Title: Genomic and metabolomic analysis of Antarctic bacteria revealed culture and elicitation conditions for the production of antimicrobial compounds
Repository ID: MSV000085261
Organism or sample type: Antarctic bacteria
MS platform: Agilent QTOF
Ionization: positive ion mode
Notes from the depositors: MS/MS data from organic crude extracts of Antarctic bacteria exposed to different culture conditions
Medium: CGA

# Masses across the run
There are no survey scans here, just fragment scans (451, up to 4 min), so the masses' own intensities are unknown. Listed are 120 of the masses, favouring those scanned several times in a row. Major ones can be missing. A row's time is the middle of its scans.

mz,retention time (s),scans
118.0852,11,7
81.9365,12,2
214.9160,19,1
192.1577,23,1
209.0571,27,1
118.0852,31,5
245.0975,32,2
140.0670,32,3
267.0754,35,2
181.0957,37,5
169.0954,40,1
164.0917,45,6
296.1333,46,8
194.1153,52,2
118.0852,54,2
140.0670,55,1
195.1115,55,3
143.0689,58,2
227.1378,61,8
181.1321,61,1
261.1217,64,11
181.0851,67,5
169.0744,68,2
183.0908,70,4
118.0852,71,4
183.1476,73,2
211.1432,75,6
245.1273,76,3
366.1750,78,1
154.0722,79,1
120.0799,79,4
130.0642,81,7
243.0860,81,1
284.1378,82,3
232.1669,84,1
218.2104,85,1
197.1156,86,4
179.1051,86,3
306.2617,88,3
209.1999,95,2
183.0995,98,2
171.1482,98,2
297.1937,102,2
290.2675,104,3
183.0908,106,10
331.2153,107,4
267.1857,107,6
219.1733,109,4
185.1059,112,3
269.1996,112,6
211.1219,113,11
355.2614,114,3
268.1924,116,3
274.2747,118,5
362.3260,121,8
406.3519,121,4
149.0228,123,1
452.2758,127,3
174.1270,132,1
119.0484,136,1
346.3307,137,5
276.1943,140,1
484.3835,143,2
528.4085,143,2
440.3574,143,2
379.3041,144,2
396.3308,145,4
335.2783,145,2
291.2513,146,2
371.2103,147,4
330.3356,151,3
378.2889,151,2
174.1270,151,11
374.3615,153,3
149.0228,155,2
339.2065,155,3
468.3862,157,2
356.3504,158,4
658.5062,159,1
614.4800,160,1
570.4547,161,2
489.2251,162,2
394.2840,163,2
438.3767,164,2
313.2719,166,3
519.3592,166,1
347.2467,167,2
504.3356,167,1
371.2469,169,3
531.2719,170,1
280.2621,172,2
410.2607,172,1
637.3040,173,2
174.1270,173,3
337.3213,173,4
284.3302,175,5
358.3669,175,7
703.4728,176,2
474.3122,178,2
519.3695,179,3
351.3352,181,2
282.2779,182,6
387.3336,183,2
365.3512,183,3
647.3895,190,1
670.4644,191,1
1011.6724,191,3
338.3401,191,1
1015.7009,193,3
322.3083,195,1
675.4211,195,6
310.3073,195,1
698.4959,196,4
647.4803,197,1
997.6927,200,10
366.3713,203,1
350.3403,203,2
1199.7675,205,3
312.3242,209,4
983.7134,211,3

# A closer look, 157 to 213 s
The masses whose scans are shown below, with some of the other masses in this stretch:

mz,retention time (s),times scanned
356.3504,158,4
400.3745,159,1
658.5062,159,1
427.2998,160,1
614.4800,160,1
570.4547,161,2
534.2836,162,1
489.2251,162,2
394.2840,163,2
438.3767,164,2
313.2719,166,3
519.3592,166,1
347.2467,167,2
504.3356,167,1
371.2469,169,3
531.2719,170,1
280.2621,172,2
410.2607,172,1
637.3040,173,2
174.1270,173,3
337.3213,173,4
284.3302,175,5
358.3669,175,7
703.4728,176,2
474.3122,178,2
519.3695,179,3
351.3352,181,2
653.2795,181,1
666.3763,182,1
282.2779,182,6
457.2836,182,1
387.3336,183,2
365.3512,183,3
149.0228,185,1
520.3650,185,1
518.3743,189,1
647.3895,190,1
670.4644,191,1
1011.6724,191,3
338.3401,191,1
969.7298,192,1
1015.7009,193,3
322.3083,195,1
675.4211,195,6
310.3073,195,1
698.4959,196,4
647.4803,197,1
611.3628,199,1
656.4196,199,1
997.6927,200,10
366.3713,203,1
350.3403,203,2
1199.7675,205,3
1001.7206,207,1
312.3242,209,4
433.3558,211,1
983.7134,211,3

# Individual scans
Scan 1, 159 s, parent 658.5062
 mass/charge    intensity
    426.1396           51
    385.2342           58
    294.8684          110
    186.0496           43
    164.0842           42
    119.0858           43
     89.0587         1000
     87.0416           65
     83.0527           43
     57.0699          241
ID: Likely formula C33H68O11 ([M+NH4]+, ion C33H72NO11+). Confidence 0.92. Likely class: Organooxygen compounds. This scan alone may not settle the call.
Peak assignments: m/z 57.0699 C4H9+; m/z 89.0587 C4H9O2+; m/z 119.0858 C9H11+
Ranked candidates for C33H68O11 [M+NH4]+: C13-Alcohol-10-ethoxylate, CCCCCCCCCCCCCOCCOCCOCCOCCOCCOCCOCCOCCOCCOCCO (0.47); CC(C)CCCCCCCCCCOCCOCCOCCOCCOCCOCCOCCOCCOCCOCCO (0.05); not listed (0.48)

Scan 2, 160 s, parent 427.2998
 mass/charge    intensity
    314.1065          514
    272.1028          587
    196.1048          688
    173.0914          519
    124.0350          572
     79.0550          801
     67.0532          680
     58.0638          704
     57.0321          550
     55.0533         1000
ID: Low-mass fragments fit 79.0550 C6H7+, 58.0638 C3H8N+, 57.0321 C3H5O+, 55.0533 C4H7+.

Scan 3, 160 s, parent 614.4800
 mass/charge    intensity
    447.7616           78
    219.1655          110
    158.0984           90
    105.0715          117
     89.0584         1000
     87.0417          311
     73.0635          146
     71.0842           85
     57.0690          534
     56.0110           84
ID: Best ion formula, uncertain: C31H68NO10+. Confidence 0.58.
Peak assignments: m/z 57.0690 C4H9+; m/z 71.0842 C5H11+; m/z 73.0635 C4H9O+; m/z 89.0584 C4H9O2+
Ranked candidates for C31H64O10 [M+NH4]+: CCCCCCCCCCCCCOCCOCCOCCOCCOCCOCCOCCOCCOCCO (0.21); not listed (0.79)

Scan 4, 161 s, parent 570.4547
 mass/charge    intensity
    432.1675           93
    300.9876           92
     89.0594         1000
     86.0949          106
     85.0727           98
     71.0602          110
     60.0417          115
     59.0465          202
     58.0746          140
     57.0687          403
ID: Best ion formula, uncertain: C29H64NO9+. Confidence 0.58.
Peak assignments: m/z 57.0687 C4H9+; m/z 89.0594 C4H9O2+

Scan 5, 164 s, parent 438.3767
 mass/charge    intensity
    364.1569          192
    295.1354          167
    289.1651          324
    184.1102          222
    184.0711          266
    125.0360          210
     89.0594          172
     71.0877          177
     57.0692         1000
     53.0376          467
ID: The ion is C23H52NO6+. This scan alone may not settle the call.

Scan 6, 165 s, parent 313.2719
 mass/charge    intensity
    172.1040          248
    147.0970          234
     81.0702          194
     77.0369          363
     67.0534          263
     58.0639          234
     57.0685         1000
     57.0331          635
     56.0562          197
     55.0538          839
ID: The ion is C19H37O3+. Confidence 1.00.
Peak assignments: m/z 55.0538 C4H7+; m/z 57.0331 C3H5O+; m/z 57.0685 C4H9+; m/z 67.0534 C5H7+; m/z 77.0369 C6H5+; m/z 81.0702 C6H9+
Ranked candidates for C19H36O3 [M+H]+: Glycidyl Palmitate, CCCCCCCCCCCCCCCC(=O)OCC1CO1 (0.09); not listed (0.91)

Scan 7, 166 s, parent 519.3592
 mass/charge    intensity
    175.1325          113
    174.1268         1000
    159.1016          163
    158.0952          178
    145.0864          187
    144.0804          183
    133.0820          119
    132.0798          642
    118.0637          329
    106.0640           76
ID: Low-mass fragments fit 144.0804 C10H10N+.

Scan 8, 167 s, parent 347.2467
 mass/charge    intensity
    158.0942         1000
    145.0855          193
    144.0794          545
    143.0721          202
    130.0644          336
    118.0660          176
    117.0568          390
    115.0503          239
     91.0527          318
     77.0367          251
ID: Best ion formula, uncertain: C24H31N2+. Confidence 0.57.
Peak assignments: m/z 77.0367 C6H5+; m/z 91.0527 C7H7+; m/z 118.0660 C8H8N+; m/z 130.0644 C9H8N+; m/z 144.0794 C10H10N+
Ranked candidates for C24H30N2 [M+H]+: CC1=CC(C)(C)Nc2ccc(C3(C)CC(C)(C)Nc4ccccc43)cc21 (0.16); not listed (0.84)

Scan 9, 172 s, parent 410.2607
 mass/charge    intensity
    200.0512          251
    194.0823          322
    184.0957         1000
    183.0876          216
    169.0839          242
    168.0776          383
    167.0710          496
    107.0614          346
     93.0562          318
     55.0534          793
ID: Best ion formula, uncertain: C25H36N3S+. Confidence 0.78.
Peak assignments: m/z 55.0534 C4H7+; m/z 107.0614 C6H7N2+; m/z 200.0512 C12H10NS+

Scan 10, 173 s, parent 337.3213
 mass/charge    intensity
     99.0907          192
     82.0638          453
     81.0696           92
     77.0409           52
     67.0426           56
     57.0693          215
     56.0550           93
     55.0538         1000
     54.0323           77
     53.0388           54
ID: Low-mass fragments fit 99.0907 C5H11N2+, 57.0693 C4H9+, 55.0538 C4H7+, 54.0323 C3H4N+, 53.0388 C4H5+. Candidate ion formulas, none certain: C21H41N2O+ 0.44.

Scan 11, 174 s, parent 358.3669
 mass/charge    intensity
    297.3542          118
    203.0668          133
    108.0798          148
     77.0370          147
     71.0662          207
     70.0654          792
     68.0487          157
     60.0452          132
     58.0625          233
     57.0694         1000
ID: Likely formula C22H47NO2 ([M+H]+, ion C22H48NO2+). This scan alone may not settle the call. Confidence 0.84.
Peak assignments: m/z 57.0694 C4H9+; m/z 60.0452 C2H6NO+; m/z 68.0487 C4H6N+; m/z 70.0654 C4H8N+
Ranked candidates for C22H47NO2 [M+H]+: Stearyldiethanolamine, CCCCCCCCCCCCCCCCCCN(CCO)CCO (0.17); CC(CCOCCNCCOCCC(C)CC(C)(C)C)CC(C)(C)C (0.03); not listed (0.80)

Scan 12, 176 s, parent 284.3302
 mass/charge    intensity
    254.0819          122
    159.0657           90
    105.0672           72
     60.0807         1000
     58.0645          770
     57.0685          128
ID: [M]+ of C19H42N; a weak lead is cetrimonium, CCCCCCCCCCCCCCCC[N+](C)(C)C or something close to it. Confidence 0.66. Likely class: Organonitrogen compounds.
Peak assignments: m/z 57.0685 C4H9+; m/z 58.0645 C3H8N+; m/z 60.0807 C3H10N+

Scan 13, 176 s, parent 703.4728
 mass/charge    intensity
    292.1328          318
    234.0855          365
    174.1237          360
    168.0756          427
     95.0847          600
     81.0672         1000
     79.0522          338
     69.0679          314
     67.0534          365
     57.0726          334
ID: No confident match or formula.

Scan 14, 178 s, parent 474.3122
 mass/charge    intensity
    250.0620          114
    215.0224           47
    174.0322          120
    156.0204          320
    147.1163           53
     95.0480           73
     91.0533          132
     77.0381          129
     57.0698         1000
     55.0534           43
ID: Best ion formula, uncertain: C28H45NO3P+. Confidence 0.79. Likely class: Benzene and substituted derivatives.
Peak assignments: m/z 55.0534 C4H7+; m/z 57.0698 C4H9+; m/z 77.0381 C6H5+; m/z 91.0533 C7H7+; m/z 147.1163 C11H15+
Ranked candidates for C28H44NO3P [M+H]+: CC(C)(C)c1ccc(OP(N)(=O)Oc2ccc(C(C)(C)C)cc2C(C)(C)C)c(C(C)(C)C)c1 (in silico) (0.15); not listed (0.85)

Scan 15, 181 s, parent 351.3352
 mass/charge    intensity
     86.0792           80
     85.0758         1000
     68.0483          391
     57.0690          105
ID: Likely formula C22H42N2O ([M+H]+, ion C22H43N2O+). Confidence 0.91.
Peak assignments: m/z 57.0690 C4H9+; m/z 68.0483 C4H6N+; m/z 85.0758 C4H9N2+

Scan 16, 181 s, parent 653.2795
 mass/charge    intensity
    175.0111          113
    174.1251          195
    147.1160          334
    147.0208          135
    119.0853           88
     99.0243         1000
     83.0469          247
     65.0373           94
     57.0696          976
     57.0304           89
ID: Low-mass fragments fit 119.0853 C9H11+, 57.0696 C4H9+.

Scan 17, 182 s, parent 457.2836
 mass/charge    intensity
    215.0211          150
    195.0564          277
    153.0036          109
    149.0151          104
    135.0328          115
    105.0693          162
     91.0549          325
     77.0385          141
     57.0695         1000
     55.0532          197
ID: Likely formula C28H41O3P ([M+H]+, ion C28H42O3P+). Confidence 0.88. Likely class: Benzene and substituted derivatives.
Peak assignments: m/z 55.0532 C4H7+; m/z 57.0695 C4H9+; m/z 77.0385 C6H5+; m/z 91.0549 C7H7+; m/z 105.0693 C8H9+

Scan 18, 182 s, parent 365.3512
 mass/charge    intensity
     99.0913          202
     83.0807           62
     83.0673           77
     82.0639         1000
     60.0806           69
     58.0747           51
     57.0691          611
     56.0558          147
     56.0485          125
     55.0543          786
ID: Likely formula C23H44N2O ([M+H]+, ion C23H45N2O+). Confidence 0.92.
Peak assignments: m/z 55.0543 C4H7+; m/z 56.0485 C3H6N+; m/z 57.0691 C4H9+; m/z 60.0806 C3H10N+; m/z 82.0639 C5H8N+; m/z 99.0913 C5H11N2+
Ranked candidates for C23H44N2O [M+H]+: N-(cyclopentylideneamino)octadecanamide, CCCCCCCCCCCCCCCCCC(=O)NN=C1CCCC1 (0.13); not listed (0.87)

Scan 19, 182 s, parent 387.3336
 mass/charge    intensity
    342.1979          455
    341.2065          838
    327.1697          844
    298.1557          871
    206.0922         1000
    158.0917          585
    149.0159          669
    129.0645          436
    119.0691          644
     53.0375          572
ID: Comes out with scan 18, and together they fit one molecule, C23H44N2O, as [M+H]+ there and [M+Na]+ here. That would make the ion C23H44N2NaO+.

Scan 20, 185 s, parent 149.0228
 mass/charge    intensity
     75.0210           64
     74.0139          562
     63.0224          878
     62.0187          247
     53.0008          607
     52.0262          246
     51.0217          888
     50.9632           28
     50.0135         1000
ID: The ion is C8H5O3+. Confidence 1.00.
Peak assignments: m/z 51.0217 C4H3+; m/z 53.0008 C3HO+; m/z 63.0224 C5H3+

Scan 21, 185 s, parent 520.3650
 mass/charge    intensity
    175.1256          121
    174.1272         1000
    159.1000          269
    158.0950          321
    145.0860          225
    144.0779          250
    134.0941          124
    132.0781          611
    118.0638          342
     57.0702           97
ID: Best ion formula, uncertain: C36H46N3+. Confidence 0.51.
Peak assignments: m/z 57.0702 C4H9+; m/z 118.0638 C8H8N+; m/z 158.0950 C11H12N+; m/z 174.1272 C12H16N+

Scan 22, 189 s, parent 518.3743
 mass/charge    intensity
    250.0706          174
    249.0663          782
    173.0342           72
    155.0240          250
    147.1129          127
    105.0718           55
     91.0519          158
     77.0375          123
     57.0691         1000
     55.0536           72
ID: Likely formula C31H49O3P ([M+NH4]+, ion C31H53NO3P+). Confidence 0.85. Likely class: Benzene and substituted derivatives.
Peak assignments: m/z 55.0536 C4H7+; m/z 57.0691 C4H9+; m/z 77.0375 C6H5+; m/z 173.0342 C7H10O3P+; m/z 249.0663 C13H14O3P+

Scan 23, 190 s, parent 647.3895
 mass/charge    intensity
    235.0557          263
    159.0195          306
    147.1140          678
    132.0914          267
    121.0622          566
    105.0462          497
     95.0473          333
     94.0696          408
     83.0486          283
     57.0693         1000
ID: Low-mass fragments fit 57.0693 C4H9+.

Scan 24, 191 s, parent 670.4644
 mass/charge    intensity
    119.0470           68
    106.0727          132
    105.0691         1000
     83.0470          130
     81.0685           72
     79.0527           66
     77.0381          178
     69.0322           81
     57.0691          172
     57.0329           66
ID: Best ion formula, uncertain: C40H64NO7+. Confidence 0.54.
Peak assignments: m/z 57.0329 C3H5O+; m/z 57.0691 C4H9+; m/z 69.0322 C4H5O+; m/z 77.0381 C6H5+; m/z 79.0527 C6H7+; m/z 81.0685 C6H9+; m/z 105.0691 C8H9+
Ranked candidates for C40H60O7 [M+NH4]+: CCCCCCCCCCCCCCCCCC(=O)OCC(O)C1OC(c2ccc(C)cc2)OC2COC(c3ccc(C)cc3)OC21 (0.38); not listed (0.62)

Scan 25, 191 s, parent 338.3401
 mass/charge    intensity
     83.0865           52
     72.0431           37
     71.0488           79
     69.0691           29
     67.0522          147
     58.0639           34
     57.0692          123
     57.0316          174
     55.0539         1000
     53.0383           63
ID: The ion is C22H44NO+. Confidence 0.98.
Peak assignments: m/z 53.0383 C4H5+; m/z 55.0539 C4H7+; m/z 57.0692 C4H9+; m/z 71.0488 C4H7O+; m/z 83.0865 C6H11+

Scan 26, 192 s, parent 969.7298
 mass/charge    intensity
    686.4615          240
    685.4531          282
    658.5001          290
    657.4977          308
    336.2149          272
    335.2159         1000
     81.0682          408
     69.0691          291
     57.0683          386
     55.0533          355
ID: Best ion formula, uncertain: C57H102NaO10+.
Peak assignments: m/z 55.0533 C4H7+; m/z 57.0683 C4H9+; m/z 69.0691 C5H9+; m/z 335.2159 C18H32NaO4+

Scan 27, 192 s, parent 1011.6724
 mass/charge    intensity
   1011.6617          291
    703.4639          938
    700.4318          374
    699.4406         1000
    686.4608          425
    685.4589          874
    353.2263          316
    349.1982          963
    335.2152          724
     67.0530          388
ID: Best ion formula, uncertain: C57H96NaO13+.
Peak assignments: m/z 335.2152 C18H32NaO4+; m/z 1011.6617 C57H96NaO13+ (precursor)

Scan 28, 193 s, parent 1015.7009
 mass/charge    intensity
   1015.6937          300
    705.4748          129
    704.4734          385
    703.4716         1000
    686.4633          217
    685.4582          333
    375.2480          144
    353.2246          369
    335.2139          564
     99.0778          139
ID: Best ion formula, uncertain: C57H100NaO13+.

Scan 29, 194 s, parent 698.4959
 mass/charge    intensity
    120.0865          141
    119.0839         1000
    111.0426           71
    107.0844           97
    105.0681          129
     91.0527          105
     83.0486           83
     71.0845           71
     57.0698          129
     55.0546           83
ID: Low-mass fragments fit 71.0845 C5H11+, 57.0698 C4H9+, 55.0546 C4H7+.

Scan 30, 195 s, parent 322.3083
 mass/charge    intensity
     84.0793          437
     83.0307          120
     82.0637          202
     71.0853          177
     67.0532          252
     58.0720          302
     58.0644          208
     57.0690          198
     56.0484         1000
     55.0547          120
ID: Low-mass fragments fit 84.0793 C5H10N+, 71.0853 C5H11+, 58.0644 C3H8N+, 57.0690 C4H9+, 56.0484 C3H6N+, 55.0547 C4H7+.

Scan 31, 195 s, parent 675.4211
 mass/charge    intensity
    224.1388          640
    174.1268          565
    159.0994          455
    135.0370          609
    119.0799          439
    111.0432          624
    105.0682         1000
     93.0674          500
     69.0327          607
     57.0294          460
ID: Low-mass fragments fit 119.0799 C4H11N2O2+.

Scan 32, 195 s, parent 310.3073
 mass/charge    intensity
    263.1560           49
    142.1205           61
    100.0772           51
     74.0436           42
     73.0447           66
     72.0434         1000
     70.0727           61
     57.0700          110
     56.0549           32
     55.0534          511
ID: Tentatively the lipid FA 18:1 amide of dimethylamine (C20H39NO, [M+H]+). Confidence 0.69.
Peak assignments: m/z 55.0534 C4H7+; m/z 57.0700 C4H9+; m/z 72.0434 C3H6NO+

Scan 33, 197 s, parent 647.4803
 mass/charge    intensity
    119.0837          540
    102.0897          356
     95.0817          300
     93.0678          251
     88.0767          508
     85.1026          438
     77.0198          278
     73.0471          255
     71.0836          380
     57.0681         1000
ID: Low-mass fragments fit 88.0767 C4H10NO+, 57.0681 C4H9+.

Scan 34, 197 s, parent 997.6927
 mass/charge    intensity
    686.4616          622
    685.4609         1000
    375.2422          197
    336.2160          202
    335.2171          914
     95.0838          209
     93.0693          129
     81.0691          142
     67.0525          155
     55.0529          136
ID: Best ion formula, uncertain: C57H98NaO12+.
Peak assignments: m/z 55.0529 C4H7+; m/z 81.0691 C6H9+; m/z 93.0693 C7H9+; m/z 335.2171 C18H32NaO4+

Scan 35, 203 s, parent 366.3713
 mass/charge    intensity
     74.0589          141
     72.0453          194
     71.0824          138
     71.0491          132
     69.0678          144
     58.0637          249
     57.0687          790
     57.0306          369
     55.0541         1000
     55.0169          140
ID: Low-mass fragments fit 74.0589 C3H8NO+, 72.0453 C3H6NO+, 58.0637 C3H8N+, 57.0687 C4H9+, 55.0541 C4H7+, 55.0169 C3H3O+.

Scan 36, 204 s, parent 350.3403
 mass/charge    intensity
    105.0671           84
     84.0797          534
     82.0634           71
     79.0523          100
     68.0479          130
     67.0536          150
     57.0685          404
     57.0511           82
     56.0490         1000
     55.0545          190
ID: Best ion formula, uncertain: C23H44NO+. Confidence 0.78.
Peak assignments: m/z 55.0545 C4H7+; m/z 56.0490 C3H6N+; m/z 57.0685 C4H9+; m/z 67.0536 C5H7+; m/z 68.0479 C4H6N+; m/z 82.0634 C5H8N+; m/z 84.0797 C5H10N+

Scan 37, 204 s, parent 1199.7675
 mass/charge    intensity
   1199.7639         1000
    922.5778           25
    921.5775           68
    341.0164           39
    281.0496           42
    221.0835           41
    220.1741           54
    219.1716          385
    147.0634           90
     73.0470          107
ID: Likely Antioxidant 1010, CC(C)(C)c1cc(CCC(=O)OCC(COC(=O)CCc2cc(C(C)(C)C)c(O)c(C(C)(C)C)c2)(COC(=O)CCc2cc(C(C)(C)C)c(O)c(C(C)(C)C)c2)COC(=O)CCc2cc(C(C)(C)C)c(O)c(C(C)(C)C)c2)cc(C(C)(C)C)c1O (C73H108O12, [M+Na]+). Confidence 0.86. Likely class: Carboxylic acids and derivatives. This scan alone may not settle the call.
Peak assignments: m/z 147.0634 C6H11O4+; m/z 1199.7639 C73H108NaO12+ (precursor)
Ranked candidates for C73H108O12 [M+Na]+: Antioxidant 1010, CC(C)(C)c1cc(CCC(=O)OCC(COC(=O)CCc2cc(C(C)(C)C)c(O)c(C(C)(C)C)c2)(COC(=O)CCc2cc(C(C)(C)C)c(O)c(C(C)(C)C)c2)COC(=O)CCc2cc(C(C)(C)C)c(O)c(C(C)(C)C)c2)cc(C(C)(C)C)c1O (0.86); not listed (0.14)

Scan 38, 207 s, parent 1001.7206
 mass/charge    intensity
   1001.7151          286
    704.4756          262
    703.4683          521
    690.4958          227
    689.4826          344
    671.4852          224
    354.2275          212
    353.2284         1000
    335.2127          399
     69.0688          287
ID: Best ion formula, uncertain: C57H102NaO12+.
Peak assignments: m/z 69.0688 C5H9+; m/z 703.4683 C39H68NaO9+; m/z 1001.7151 C57H102NaO12+ (precursor)

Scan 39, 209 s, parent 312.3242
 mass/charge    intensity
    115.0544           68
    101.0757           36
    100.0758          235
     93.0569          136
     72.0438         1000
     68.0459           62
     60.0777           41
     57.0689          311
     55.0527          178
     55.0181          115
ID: Likely formula C20H41NO ([M+H]+, ion C20H42NO+). Confidence 0.91. Likely class: Fatty Acyls.
Peak assignments: m/z 55.0181 C3H3O+; m/z 55.0527 C4H7+; m/z 57.0689 C4H9+; m/z 72.0438 C3H6NO+; m/z 100.0758 C5H10NO+

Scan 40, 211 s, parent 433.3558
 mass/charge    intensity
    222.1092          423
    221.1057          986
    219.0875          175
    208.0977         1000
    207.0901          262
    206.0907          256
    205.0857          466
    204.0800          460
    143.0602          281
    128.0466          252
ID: Likely formula C30H44N2 ([M+H]+, ion C30H45N2+). Confidence 0.88.
Peak assignments: m/z 143.0602 C9H7N2+; m/z 204.0800 C15H10N+; m/z 207.0901 C14H11N2+; m/z 221.1057 C15H13N2+

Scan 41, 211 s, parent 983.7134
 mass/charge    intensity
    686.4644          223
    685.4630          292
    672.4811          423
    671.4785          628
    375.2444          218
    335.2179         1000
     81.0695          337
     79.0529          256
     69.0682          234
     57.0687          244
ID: Best ion formula, uncertain: C57H100NaO11+. Confidence 0.71.
Peak assignments: m/z 57.0687 C4H9+; m/z 69.0682 C5H9+; m/z 81.0695 C6H9+; m/z 671.4785 C39H68NaO7+

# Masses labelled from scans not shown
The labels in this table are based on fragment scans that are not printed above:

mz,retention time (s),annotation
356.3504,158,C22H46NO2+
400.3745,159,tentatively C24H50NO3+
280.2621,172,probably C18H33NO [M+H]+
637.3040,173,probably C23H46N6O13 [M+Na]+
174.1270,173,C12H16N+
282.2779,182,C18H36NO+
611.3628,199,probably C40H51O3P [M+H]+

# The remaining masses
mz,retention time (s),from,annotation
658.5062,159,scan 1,probably C33H68O11 [M+NH4]+
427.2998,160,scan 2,unknown
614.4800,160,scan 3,tentatively C31H68NO10+
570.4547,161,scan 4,tentatively C29H64NO9+
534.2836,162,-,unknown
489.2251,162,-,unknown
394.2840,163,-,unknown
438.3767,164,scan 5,probably C23H52NO6+
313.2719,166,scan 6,C19H37O3+
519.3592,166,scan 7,unknown
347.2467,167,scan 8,tentatively C24H31N2+
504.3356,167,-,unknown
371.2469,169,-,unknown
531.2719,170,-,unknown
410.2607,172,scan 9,tentatively C25H36N3S+
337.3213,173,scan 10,unknown
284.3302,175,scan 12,"tentatively cetrimonium or an isomer, C19H42N [M]+, usually a lab contaminant"
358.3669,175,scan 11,probably C22H47NO2 [M+H]+
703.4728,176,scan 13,unknown
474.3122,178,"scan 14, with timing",probably [M+NH4]+ of the molecule that gives 457.2836 (C28H41O3P)
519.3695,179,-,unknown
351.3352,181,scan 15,probably C22H42N2O [M+H]+
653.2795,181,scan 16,unknown
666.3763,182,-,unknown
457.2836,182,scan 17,probably C28H41O3P [M+H]+
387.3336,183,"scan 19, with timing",probably [M+Na]+ of the molecule that gives 365.3512 (C23H44N2O)
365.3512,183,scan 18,probably C23H44N2O [M+H]+
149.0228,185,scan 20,C8H5O3+
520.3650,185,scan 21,tentatively C36H46N3+
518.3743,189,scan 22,probably C31H49O3P [M+NH4]+
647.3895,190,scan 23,unknown
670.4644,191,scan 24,tentatively C40H64NO7+
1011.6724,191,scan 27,tentatively C57H96NaO13+
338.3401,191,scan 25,C22H44NO+
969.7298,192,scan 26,tentatively C57H102NaO10+
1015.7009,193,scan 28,tentatively C57H100NaO13+
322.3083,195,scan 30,unknown
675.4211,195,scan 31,unknown
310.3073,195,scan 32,"tentatively FA 18:1 amide of dimethylamine, C20H39NO [M+H]+, usually a lab contaminant"
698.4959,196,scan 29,unknown
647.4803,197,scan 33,unknown
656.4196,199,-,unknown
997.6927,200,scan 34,tentatively C57H98NaO12+
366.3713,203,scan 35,unknown
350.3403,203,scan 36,tentatively C23H44NO+
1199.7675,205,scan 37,"likely Antioxidant 1010, C73H108O12 [M+Na]+, usually a lab contaminant"
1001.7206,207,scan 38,tentatively C57H102NaO12+
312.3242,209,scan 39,probably C20H41NO [M+H]+
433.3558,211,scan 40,probably C30H44N2 [M+H]+
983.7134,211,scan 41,tentatively C57H100NaO11+

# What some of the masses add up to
- At 182 s, 2 masses probably come from one molecule, C28H41O3P: 457.2836 [M+H]+ and 474.3122 [M+NH4]+.
- At 183 s, 2 masses probably come from one molecule, C23H44N2O: 365.3512 [M+H]+ and 387.3336 [M+Na]+.